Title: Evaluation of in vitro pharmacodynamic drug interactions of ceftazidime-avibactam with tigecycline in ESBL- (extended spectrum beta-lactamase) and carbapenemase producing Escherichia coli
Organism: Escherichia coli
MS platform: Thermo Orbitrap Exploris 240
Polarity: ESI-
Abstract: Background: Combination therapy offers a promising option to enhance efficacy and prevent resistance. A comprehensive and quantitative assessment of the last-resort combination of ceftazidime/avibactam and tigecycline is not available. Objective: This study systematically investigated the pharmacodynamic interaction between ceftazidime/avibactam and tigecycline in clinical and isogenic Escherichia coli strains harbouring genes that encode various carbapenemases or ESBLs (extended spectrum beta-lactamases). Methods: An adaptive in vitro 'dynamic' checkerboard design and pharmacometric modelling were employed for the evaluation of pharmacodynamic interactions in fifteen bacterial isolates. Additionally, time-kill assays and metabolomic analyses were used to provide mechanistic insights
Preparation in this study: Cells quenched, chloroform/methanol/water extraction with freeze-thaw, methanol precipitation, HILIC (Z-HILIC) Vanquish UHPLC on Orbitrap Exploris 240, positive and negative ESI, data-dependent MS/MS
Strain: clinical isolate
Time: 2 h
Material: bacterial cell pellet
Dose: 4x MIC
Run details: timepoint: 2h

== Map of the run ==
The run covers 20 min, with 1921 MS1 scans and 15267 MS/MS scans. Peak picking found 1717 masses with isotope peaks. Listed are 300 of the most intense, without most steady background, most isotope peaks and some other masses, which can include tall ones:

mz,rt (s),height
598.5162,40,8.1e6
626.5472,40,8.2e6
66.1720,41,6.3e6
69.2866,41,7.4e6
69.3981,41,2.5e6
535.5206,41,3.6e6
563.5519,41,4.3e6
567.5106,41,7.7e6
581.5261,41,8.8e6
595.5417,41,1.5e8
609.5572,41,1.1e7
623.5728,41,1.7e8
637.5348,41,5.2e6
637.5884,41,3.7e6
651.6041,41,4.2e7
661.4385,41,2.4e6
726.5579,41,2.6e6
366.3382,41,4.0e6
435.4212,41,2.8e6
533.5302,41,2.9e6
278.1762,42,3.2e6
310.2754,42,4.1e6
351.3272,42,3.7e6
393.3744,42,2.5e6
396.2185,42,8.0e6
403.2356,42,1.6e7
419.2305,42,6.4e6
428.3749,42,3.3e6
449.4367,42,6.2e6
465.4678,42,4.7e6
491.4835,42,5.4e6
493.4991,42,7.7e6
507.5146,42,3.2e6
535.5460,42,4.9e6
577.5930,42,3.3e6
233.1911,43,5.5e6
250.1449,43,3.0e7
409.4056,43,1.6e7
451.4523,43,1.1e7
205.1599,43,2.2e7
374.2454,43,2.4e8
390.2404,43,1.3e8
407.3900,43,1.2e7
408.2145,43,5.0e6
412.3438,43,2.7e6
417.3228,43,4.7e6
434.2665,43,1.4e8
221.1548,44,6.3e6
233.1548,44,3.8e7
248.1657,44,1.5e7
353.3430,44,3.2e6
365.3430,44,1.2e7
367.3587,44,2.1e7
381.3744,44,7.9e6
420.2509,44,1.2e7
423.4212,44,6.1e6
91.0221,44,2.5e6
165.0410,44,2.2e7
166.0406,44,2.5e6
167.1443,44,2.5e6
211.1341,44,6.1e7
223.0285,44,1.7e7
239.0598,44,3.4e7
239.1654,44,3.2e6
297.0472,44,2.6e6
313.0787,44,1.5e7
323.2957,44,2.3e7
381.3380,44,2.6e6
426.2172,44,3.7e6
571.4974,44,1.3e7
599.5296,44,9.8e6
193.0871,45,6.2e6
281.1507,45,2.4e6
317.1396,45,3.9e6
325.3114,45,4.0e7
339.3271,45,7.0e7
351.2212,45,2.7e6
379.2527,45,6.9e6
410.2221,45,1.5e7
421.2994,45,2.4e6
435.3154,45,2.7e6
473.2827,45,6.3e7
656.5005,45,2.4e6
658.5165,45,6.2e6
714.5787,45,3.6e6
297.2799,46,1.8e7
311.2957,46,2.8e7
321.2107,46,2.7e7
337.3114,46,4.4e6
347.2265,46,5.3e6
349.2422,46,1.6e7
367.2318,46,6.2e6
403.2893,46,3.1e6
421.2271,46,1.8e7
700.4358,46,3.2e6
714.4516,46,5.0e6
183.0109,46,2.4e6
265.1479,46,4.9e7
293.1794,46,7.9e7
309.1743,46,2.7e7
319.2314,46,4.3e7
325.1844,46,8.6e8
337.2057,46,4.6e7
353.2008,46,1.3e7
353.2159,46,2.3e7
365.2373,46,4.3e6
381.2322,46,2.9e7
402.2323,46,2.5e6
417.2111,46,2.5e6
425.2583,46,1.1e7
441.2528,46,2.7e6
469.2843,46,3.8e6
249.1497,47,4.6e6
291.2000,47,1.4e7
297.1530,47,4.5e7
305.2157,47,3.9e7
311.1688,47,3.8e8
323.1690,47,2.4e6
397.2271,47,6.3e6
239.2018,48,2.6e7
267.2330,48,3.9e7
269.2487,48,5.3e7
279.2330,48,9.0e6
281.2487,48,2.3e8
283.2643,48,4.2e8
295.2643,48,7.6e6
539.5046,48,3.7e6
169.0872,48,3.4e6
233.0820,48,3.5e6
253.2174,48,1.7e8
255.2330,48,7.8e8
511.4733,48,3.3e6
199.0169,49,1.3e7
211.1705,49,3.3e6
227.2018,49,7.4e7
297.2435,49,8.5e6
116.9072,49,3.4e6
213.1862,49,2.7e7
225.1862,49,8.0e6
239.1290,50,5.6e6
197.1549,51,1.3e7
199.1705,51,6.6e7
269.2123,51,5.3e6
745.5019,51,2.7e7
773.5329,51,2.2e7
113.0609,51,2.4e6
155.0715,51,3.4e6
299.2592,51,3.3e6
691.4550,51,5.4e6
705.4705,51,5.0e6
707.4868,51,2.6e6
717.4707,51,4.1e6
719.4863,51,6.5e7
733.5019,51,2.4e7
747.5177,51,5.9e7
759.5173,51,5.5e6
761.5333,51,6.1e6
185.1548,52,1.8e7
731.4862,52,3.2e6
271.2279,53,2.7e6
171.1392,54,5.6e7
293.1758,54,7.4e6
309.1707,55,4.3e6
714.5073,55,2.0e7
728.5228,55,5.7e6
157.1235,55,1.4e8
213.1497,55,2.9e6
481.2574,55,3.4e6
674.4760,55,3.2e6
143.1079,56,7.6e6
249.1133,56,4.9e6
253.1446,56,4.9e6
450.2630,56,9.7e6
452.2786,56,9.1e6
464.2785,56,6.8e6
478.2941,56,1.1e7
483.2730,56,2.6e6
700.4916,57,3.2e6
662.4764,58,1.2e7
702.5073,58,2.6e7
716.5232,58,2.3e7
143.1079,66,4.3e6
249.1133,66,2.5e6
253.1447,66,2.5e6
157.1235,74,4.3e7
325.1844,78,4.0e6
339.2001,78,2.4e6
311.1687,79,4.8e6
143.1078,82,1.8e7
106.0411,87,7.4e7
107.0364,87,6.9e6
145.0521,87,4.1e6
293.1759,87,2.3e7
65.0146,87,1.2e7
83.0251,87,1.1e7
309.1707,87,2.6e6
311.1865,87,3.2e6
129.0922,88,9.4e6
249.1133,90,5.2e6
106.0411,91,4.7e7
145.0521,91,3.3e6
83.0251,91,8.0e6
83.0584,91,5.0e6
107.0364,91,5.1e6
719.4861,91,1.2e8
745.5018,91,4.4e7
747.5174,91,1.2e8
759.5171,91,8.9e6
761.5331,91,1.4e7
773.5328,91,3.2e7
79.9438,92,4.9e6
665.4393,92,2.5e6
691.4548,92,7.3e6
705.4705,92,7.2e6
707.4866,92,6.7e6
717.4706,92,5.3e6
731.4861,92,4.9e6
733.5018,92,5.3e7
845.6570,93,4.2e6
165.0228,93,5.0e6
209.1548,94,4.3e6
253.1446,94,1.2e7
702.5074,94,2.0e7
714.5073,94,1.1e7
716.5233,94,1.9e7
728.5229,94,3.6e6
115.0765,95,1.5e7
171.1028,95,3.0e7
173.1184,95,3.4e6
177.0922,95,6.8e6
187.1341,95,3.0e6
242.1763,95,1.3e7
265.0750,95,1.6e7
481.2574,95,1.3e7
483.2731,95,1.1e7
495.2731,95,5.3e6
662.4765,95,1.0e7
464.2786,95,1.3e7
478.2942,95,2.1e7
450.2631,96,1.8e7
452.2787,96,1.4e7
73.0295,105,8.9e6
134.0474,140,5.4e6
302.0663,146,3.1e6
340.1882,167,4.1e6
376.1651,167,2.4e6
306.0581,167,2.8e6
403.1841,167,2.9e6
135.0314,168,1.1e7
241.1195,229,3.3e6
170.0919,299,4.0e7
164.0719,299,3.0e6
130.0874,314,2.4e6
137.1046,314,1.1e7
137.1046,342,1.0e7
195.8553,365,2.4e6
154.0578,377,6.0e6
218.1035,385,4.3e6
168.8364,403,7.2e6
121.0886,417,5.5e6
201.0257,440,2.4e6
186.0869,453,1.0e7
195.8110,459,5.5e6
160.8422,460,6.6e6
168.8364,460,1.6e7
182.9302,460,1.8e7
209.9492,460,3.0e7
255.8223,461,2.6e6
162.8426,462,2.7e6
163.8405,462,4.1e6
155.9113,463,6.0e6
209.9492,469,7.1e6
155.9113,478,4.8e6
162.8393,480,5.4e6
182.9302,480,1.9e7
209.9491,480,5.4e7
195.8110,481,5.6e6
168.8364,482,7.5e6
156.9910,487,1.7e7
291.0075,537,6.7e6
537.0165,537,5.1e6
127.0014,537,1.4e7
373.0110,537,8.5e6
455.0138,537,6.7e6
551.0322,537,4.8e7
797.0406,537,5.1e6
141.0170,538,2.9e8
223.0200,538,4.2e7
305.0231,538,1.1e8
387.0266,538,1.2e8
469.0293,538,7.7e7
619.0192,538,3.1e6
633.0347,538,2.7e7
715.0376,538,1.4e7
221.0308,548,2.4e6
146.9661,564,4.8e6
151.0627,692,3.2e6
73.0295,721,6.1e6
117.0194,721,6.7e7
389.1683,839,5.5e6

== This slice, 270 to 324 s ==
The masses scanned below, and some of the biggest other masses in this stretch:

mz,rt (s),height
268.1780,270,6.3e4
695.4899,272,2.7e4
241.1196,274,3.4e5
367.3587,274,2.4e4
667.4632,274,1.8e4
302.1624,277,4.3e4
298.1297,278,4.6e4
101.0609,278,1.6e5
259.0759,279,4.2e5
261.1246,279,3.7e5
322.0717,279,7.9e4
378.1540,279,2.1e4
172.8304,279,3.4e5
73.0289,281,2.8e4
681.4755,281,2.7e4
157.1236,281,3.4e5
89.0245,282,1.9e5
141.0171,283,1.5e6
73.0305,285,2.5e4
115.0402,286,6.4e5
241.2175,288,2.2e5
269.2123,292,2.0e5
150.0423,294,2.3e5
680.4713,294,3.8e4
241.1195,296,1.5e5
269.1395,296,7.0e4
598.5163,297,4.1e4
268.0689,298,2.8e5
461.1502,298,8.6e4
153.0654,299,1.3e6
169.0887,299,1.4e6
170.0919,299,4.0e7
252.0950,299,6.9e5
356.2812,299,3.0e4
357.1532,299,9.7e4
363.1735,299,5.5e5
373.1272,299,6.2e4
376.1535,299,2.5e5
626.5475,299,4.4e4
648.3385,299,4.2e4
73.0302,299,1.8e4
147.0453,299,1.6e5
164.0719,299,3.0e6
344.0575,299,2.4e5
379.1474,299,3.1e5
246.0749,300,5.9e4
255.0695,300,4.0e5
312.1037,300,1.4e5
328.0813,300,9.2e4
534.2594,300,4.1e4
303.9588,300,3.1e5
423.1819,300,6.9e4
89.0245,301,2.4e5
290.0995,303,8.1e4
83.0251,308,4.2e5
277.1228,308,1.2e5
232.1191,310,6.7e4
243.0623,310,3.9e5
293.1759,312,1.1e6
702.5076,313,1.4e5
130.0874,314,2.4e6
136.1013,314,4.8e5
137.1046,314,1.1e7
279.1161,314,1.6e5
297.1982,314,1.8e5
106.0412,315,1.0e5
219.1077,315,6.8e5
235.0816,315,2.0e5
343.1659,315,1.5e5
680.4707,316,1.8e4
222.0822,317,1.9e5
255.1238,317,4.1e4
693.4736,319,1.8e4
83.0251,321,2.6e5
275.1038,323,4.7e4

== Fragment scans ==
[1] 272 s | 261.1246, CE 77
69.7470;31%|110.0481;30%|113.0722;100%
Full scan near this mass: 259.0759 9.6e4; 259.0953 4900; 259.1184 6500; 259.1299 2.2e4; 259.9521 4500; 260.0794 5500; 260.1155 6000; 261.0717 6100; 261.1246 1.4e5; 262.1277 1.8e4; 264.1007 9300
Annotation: Tentatively Prolylyphenylalanine, O=C(O)C(Cc1ccccc1)NC(=O)C1CCCN1 or a related isomer (C14H18N2O3, [M-H]-). Class: Carboxylic acids and derivatives. A better scan would help confirm this.

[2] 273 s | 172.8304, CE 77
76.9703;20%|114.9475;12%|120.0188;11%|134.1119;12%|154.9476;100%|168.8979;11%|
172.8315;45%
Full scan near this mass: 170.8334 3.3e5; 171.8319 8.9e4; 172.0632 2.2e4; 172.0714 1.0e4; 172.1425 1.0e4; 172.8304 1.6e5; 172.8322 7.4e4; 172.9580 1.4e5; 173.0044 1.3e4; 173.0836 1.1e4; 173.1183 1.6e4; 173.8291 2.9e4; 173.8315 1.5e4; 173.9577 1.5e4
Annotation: Likely inorganic or metal-containing ion. The spectrum may be mixed.

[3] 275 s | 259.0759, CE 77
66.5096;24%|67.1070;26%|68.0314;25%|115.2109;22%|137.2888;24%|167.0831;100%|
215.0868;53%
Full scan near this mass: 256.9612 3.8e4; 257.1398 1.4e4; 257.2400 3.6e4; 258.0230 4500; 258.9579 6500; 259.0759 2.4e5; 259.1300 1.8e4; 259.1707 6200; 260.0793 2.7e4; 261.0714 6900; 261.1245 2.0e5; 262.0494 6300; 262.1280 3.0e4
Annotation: Tentative composition C10H15N2O4S-.

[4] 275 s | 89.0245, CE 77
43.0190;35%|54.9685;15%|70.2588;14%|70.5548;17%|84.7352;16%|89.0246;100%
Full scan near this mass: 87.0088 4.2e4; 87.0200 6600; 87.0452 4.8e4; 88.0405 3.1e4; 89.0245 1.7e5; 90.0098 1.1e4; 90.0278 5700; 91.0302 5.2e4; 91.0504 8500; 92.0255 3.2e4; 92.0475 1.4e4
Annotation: Composition C3H5O3-; not identified further. A better scan would help confirm this.

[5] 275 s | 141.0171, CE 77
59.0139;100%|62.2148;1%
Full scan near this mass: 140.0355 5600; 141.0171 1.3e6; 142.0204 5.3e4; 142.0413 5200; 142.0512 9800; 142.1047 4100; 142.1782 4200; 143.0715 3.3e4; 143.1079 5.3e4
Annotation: Tentative composition C4H6NaO4-. This ion alone may not settle the call.

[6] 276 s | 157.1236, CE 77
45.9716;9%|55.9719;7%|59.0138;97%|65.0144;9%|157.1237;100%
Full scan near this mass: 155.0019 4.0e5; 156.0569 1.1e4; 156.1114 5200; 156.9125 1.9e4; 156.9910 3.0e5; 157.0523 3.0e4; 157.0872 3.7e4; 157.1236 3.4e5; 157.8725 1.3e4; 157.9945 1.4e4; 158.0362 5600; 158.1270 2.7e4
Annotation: Likely formula C9H18O2 ([M-H]-, ion C9H17O2-). The spectrum may be mixed.
Possible structures for C9H18O2 [M-H]- (probability): Heptyl acetate, CCCCCCCOC(C)=O 0.32; something else 0.68

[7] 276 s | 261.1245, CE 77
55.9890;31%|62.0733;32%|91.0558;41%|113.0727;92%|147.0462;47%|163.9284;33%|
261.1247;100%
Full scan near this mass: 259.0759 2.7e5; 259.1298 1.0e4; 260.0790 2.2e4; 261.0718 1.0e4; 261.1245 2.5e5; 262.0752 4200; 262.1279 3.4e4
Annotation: Tentative composition C14H17N2O3-. A better scan would help confirm this.

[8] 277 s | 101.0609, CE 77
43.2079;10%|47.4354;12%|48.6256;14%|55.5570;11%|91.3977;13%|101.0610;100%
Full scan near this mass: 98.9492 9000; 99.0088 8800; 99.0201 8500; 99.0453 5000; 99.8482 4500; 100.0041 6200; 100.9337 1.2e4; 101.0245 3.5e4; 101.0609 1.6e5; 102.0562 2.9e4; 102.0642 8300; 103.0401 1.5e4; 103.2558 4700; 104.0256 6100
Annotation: Composition C5H9O2-; not identified further. A better scan would help confirm this.

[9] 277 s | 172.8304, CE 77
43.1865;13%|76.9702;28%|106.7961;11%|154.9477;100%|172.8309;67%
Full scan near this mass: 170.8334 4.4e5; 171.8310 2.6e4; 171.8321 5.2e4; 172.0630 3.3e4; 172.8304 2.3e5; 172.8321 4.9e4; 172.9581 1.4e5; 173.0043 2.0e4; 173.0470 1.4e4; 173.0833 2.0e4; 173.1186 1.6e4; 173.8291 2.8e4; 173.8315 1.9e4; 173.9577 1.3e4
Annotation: Likely inorganic or metal-containing ion. A better scan would help confirm this. The spectrum may be mixed.

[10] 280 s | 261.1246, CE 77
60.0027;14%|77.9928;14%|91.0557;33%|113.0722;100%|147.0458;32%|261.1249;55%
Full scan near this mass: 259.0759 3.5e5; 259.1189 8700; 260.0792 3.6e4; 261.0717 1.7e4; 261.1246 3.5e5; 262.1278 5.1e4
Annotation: Composition C14H17N2O3-; not identified further. Class: Carboxylic acids and derivatives.

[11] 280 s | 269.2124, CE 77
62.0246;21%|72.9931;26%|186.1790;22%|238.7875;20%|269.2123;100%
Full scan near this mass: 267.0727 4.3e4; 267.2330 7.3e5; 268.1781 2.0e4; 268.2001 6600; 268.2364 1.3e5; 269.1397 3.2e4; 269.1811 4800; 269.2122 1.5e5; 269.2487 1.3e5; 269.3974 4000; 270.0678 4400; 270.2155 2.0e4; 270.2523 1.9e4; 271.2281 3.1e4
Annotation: Tentative composition C16H29O3-. The spectrum may be mixed.

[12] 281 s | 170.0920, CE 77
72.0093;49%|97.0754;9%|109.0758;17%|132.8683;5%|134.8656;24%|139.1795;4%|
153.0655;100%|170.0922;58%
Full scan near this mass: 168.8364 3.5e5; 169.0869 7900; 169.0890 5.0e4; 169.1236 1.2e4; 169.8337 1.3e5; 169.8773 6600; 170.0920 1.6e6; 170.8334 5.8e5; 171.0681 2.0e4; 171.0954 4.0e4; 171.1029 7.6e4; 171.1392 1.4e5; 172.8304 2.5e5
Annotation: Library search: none. No confident formula. Losses from the precursor: NH3 to 153.0655.

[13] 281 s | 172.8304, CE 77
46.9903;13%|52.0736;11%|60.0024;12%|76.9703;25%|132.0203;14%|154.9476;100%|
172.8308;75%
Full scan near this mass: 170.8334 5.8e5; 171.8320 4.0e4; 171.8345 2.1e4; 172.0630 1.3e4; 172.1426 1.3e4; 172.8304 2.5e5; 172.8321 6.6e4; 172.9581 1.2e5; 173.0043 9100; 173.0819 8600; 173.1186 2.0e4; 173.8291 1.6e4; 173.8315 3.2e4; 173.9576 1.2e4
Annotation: Likely inorganic or metal-containing ion.

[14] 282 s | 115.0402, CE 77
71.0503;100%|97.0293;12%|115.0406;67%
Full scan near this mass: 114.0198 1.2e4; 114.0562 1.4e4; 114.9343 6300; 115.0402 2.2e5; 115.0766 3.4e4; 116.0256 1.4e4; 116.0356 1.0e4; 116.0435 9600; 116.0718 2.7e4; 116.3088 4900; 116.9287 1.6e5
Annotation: [M-H]- of C5H8O3; best candidate, uncertain: Levulinic acid, CC(=O)CCC(=O)O.
Possible structures for C5H8O3 [M-H]- (probability): Levulinic acid, CC(=O)CCC(=O)O 0.52; 5-oxopentanoate, O=CCCCC(=O)O 0.08; something else 0.40

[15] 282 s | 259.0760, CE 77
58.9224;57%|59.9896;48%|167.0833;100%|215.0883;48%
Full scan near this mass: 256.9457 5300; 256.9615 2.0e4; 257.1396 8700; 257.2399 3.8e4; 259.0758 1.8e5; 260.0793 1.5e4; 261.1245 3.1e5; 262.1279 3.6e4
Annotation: Tentatively PyroGlu-Met, CSCCC(NC(=O)C1CCC(=O)N1)C(=O)O or a related isomer (C10H16N2O4S, [M-H]-).

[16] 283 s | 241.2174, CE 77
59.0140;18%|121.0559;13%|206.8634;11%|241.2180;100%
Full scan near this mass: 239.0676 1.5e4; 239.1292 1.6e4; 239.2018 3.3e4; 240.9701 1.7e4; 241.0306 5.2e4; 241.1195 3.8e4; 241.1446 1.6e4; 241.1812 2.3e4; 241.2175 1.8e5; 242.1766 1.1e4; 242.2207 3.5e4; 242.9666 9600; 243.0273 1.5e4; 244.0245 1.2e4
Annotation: Likely formula C15H30O2 ([M-H]-, ion C15H29O2-).

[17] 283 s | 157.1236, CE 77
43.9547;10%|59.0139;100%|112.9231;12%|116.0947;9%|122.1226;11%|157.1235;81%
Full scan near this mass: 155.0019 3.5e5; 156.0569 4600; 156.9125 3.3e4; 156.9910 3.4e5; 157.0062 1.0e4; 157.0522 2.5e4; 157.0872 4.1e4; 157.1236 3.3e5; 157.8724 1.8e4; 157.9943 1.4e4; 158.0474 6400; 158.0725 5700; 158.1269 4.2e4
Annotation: Likely formula C9H18O2 ([M-H]-, ion C9H17O2-). The spectrum may be mixed.
Possible structures for C9H18O2 [M-H]- (probability): Heptyl acetate, CCCCCCCOC(C)=O 0.35; something else 0.65

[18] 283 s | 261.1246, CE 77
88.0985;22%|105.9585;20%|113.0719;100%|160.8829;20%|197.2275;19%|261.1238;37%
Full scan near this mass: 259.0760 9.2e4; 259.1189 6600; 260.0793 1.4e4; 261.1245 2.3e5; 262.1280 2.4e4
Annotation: Tentative composition C14H17N2O3-.

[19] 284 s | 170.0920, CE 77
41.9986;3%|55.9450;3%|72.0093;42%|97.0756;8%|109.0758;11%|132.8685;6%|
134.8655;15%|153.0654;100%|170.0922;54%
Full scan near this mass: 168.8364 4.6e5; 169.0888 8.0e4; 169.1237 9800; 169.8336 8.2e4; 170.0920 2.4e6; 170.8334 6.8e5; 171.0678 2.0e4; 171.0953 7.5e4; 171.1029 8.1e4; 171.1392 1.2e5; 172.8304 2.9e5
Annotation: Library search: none. No confident formula. Losses from the precursor: NH3 to 153.0654.

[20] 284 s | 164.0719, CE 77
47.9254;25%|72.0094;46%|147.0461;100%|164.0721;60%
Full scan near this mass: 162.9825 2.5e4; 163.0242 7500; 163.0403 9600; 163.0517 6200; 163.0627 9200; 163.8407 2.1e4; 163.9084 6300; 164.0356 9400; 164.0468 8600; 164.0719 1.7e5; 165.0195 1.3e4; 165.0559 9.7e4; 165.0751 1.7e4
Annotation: Likely formula C9H11NO2 ([M-H]-, ion C9H10NO2-).
Possible structures for C9H11NO2 [M-H]- (probability): Phenylalanine, NC(Cc1ccccc1)C(=O)O 0.37; something else 0.63

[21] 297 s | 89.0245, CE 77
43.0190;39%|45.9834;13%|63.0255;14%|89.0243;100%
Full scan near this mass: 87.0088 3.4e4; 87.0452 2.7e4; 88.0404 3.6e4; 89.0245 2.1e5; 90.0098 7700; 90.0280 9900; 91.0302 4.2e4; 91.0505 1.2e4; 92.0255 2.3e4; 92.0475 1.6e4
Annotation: Composition C3H5O3-; not identified further.

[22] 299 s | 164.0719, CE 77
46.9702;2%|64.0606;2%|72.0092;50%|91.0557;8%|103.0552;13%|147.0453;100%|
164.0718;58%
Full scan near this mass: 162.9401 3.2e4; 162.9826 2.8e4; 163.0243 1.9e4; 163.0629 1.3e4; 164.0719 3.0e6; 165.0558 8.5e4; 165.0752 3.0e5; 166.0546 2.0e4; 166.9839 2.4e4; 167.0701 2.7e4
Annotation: Best structure, with high confidence: Phenylalanine, NC(Cc1ccccc1)C(=O)O (C9H11NO2, [M-H]-). Class: Carboxylic acids and derivatives.
Possible structures for C9H11NO2 [M-H]- (probability): Phenylalanine, NC(Cc1ccccc1)C(=O)O 0.97; something else 0.03

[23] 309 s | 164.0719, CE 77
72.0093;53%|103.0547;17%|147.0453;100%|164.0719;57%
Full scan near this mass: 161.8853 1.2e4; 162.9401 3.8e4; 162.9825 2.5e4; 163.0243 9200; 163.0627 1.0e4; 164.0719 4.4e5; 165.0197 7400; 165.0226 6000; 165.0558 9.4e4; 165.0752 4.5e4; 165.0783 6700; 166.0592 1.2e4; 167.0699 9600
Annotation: Peaks explained: 147.0453 C9H7O2-, 103.0547 C8H7-, 72.0093 C2H2NO2-. Best structure, with high confidence: Phenylalanine, NC(Cc1ccccc1)C(=O)O (C9H11NO2, [M-H]-). Class: Carboxylic acids and derivatives.
Possible structures for C9H11NO2 [M-H]- (probability): Phenylalanine, NC(Cc1ccccc1)C(=O)O 0.97; something else 0.03

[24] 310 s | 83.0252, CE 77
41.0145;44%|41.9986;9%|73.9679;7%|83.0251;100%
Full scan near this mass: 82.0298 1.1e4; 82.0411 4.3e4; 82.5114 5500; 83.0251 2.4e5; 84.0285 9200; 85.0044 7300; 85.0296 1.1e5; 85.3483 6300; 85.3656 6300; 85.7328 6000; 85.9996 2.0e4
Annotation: Composition C3H3N2O-; not identified further.

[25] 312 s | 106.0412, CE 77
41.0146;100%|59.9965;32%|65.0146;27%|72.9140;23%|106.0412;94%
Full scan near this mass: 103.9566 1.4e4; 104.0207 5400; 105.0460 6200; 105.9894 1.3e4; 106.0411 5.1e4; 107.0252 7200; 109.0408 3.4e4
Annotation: Likely formula C5H5N3 ([M-H]-, ion C5H4N3-).

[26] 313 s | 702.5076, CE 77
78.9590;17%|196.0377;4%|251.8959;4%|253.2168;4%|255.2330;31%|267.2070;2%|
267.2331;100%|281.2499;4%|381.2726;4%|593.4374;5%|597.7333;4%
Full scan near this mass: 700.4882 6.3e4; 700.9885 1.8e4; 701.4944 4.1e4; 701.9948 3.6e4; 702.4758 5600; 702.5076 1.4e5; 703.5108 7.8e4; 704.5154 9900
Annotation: [M-H]- of PE 16:0_17:1, C38H74NO8P (rule-based lipid annotation).

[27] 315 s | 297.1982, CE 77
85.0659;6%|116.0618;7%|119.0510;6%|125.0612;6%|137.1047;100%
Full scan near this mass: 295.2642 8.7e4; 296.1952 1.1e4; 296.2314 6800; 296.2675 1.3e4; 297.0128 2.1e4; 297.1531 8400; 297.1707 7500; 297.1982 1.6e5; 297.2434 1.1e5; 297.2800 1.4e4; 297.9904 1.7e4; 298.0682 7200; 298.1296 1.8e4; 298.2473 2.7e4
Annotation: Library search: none. No confident formula. The spectrum may be mixed.

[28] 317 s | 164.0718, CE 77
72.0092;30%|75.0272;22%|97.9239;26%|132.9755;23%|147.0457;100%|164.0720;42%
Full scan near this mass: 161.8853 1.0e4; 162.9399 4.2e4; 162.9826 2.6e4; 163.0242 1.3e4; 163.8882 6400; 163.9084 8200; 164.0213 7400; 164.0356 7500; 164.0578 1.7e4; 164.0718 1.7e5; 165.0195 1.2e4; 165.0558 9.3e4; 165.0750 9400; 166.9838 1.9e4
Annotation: Peaks explained: 147.0457 C9H7O2-, 72.0092 C2H2NO2-. Likely formula C9H11NO2 ([M-H]-, ion C9H10NO2-).
Possible structures for C9H11NO2 [M-H]- (probability): Phenylalanine, NC(Cc1ccccc1)C(=O)O 0.48; something else 0.52

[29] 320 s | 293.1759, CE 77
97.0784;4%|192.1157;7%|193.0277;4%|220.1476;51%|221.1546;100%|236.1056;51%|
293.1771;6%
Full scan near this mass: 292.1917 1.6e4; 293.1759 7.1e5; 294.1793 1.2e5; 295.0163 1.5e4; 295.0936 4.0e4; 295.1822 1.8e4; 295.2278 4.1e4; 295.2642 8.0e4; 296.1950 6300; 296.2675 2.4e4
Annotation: Precursor ion composition C17H25O4-; no structure assigned.

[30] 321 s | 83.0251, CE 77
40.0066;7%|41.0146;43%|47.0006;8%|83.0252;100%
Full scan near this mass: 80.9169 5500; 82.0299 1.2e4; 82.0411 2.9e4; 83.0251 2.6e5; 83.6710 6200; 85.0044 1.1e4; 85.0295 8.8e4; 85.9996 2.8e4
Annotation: Likely formula C3H4N2O ([M-H]-, ion C3H3N2O-).
Possible structures for C3H4N2O [M-H]- (probability): N-cyanoacetamide, CC(=O)NC#N 0.43; something else 0.57

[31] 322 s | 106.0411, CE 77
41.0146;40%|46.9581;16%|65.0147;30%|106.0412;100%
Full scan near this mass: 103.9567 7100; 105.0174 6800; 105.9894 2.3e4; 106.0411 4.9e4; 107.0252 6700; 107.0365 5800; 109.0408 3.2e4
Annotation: Likely formula C5H5N3 ([M-H]-, ion C5H4N3-).

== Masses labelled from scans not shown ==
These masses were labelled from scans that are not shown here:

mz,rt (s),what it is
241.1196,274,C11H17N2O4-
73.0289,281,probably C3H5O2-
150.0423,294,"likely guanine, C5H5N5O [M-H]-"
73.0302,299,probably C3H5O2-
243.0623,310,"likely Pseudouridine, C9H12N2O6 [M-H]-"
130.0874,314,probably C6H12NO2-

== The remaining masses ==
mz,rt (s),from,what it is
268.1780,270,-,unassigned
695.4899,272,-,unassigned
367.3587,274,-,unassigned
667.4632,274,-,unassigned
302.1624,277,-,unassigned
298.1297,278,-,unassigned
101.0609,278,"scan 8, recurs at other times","probably C5H9O2- (perhaps background, or a peak's tail)"
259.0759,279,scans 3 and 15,"tentatively PyroGlu-Met or an isomer, C10H16N2O4S [M-H]-"
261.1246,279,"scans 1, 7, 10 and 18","tentatively Prolylyphenylalanine or an isomer, C14H18N2O3 [M-H]-"
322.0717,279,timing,probably [M+NO3]- of the molecule that gives 259.0759 (tentatively PyroGlu-Met or an isomer)
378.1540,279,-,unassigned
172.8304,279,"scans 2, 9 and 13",probably an inorganic or metal-containing ion
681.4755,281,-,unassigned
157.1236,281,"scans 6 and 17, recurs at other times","probably C9H18O2 [M-H]- (the spectrum may be mixed) (perhaps background, or a peak's tail)"
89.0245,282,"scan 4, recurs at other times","probably C3H5O3- (perhaps background, or a peak's tail)"
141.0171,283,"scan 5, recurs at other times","tentatively C4H6NaO4- (perhaps background, or a peak's tail)"
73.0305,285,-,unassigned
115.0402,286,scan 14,"tentatively Levulinic acid, C5H8O3 [M-H]-"
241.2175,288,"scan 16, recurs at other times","probably C15H30O2 [M-H]- (perhaps background, or a peak's tail)"
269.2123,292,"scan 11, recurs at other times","tentatively C16H29O3- (the spectrum may be mixed) (perhaps background, or a peak's tail)"
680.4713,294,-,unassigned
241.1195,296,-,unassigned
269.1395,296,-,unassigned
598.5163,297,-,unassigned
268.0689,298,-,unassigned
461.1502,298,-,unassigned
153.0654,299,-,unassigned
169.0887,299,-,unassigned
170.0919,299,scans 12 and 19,unassigned
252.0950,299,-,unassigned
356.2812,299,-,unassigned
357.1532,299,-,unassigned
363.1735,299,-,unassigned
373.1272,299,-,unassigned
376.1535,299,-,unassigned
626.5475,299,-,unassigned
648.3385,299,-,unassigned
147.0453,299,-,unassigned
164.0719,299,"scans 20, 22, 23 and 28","Phenylalanine, C9H11NO2 [M-H]-"
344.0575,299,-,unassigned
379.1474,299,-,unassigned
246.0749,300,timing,probably [M-H+CH3COONa]- of the molecule that gives 164.0719 (Phenylalanine)
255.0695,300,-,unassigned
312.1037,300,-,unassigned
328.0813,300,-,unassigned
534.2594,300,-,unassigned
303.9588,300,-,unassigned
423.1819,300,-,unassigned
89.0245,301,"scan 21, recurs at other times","C3H5O3- (perhaps background, or a peak's tail)"
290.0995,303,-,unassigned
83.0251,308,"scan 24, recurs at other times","C3H3N2O- (perhaps background, or a peak's tail)"
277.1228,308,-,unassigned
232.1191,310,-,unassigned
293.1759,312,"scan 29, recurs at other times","C17H25O4- (perhaps background, or a peak's tail)"
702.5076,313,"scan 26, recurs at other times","PE 16:0_17:1, C38H74NO8P [M-H]- (perhaps background, or a peak's tail)"
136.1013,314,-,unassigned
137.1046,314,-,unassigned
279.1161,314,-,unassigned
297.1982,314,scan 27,unassigned
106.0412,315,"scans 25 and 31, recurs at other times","probably C5H5N3 [M-H]- (perhaps background, or a peak's tail)"
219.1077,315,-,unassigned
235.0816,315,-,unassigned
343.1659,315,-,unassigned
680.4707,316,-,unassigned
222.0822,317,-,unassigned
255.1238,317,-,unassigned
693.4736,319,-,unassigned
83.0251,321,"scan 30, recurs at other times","probably C3H4N2O [M-H]- (perhaps background, or a peak's tail)"
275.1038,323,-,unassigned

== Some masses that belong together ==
- At 279 s, 2 masses probably come from one molecule, tentatively PyroGlu-Met or an isomer (C10H16N2O4S): 259.0759 [M-H]- and 322.0717 [M+NO3]-.
- At 299 s, 2 masses probably come from one molecule, Phenylalanine (C9H11NO2): 164.0719 [M-H]- and 246.0749 [M-H+CH3COONa]-.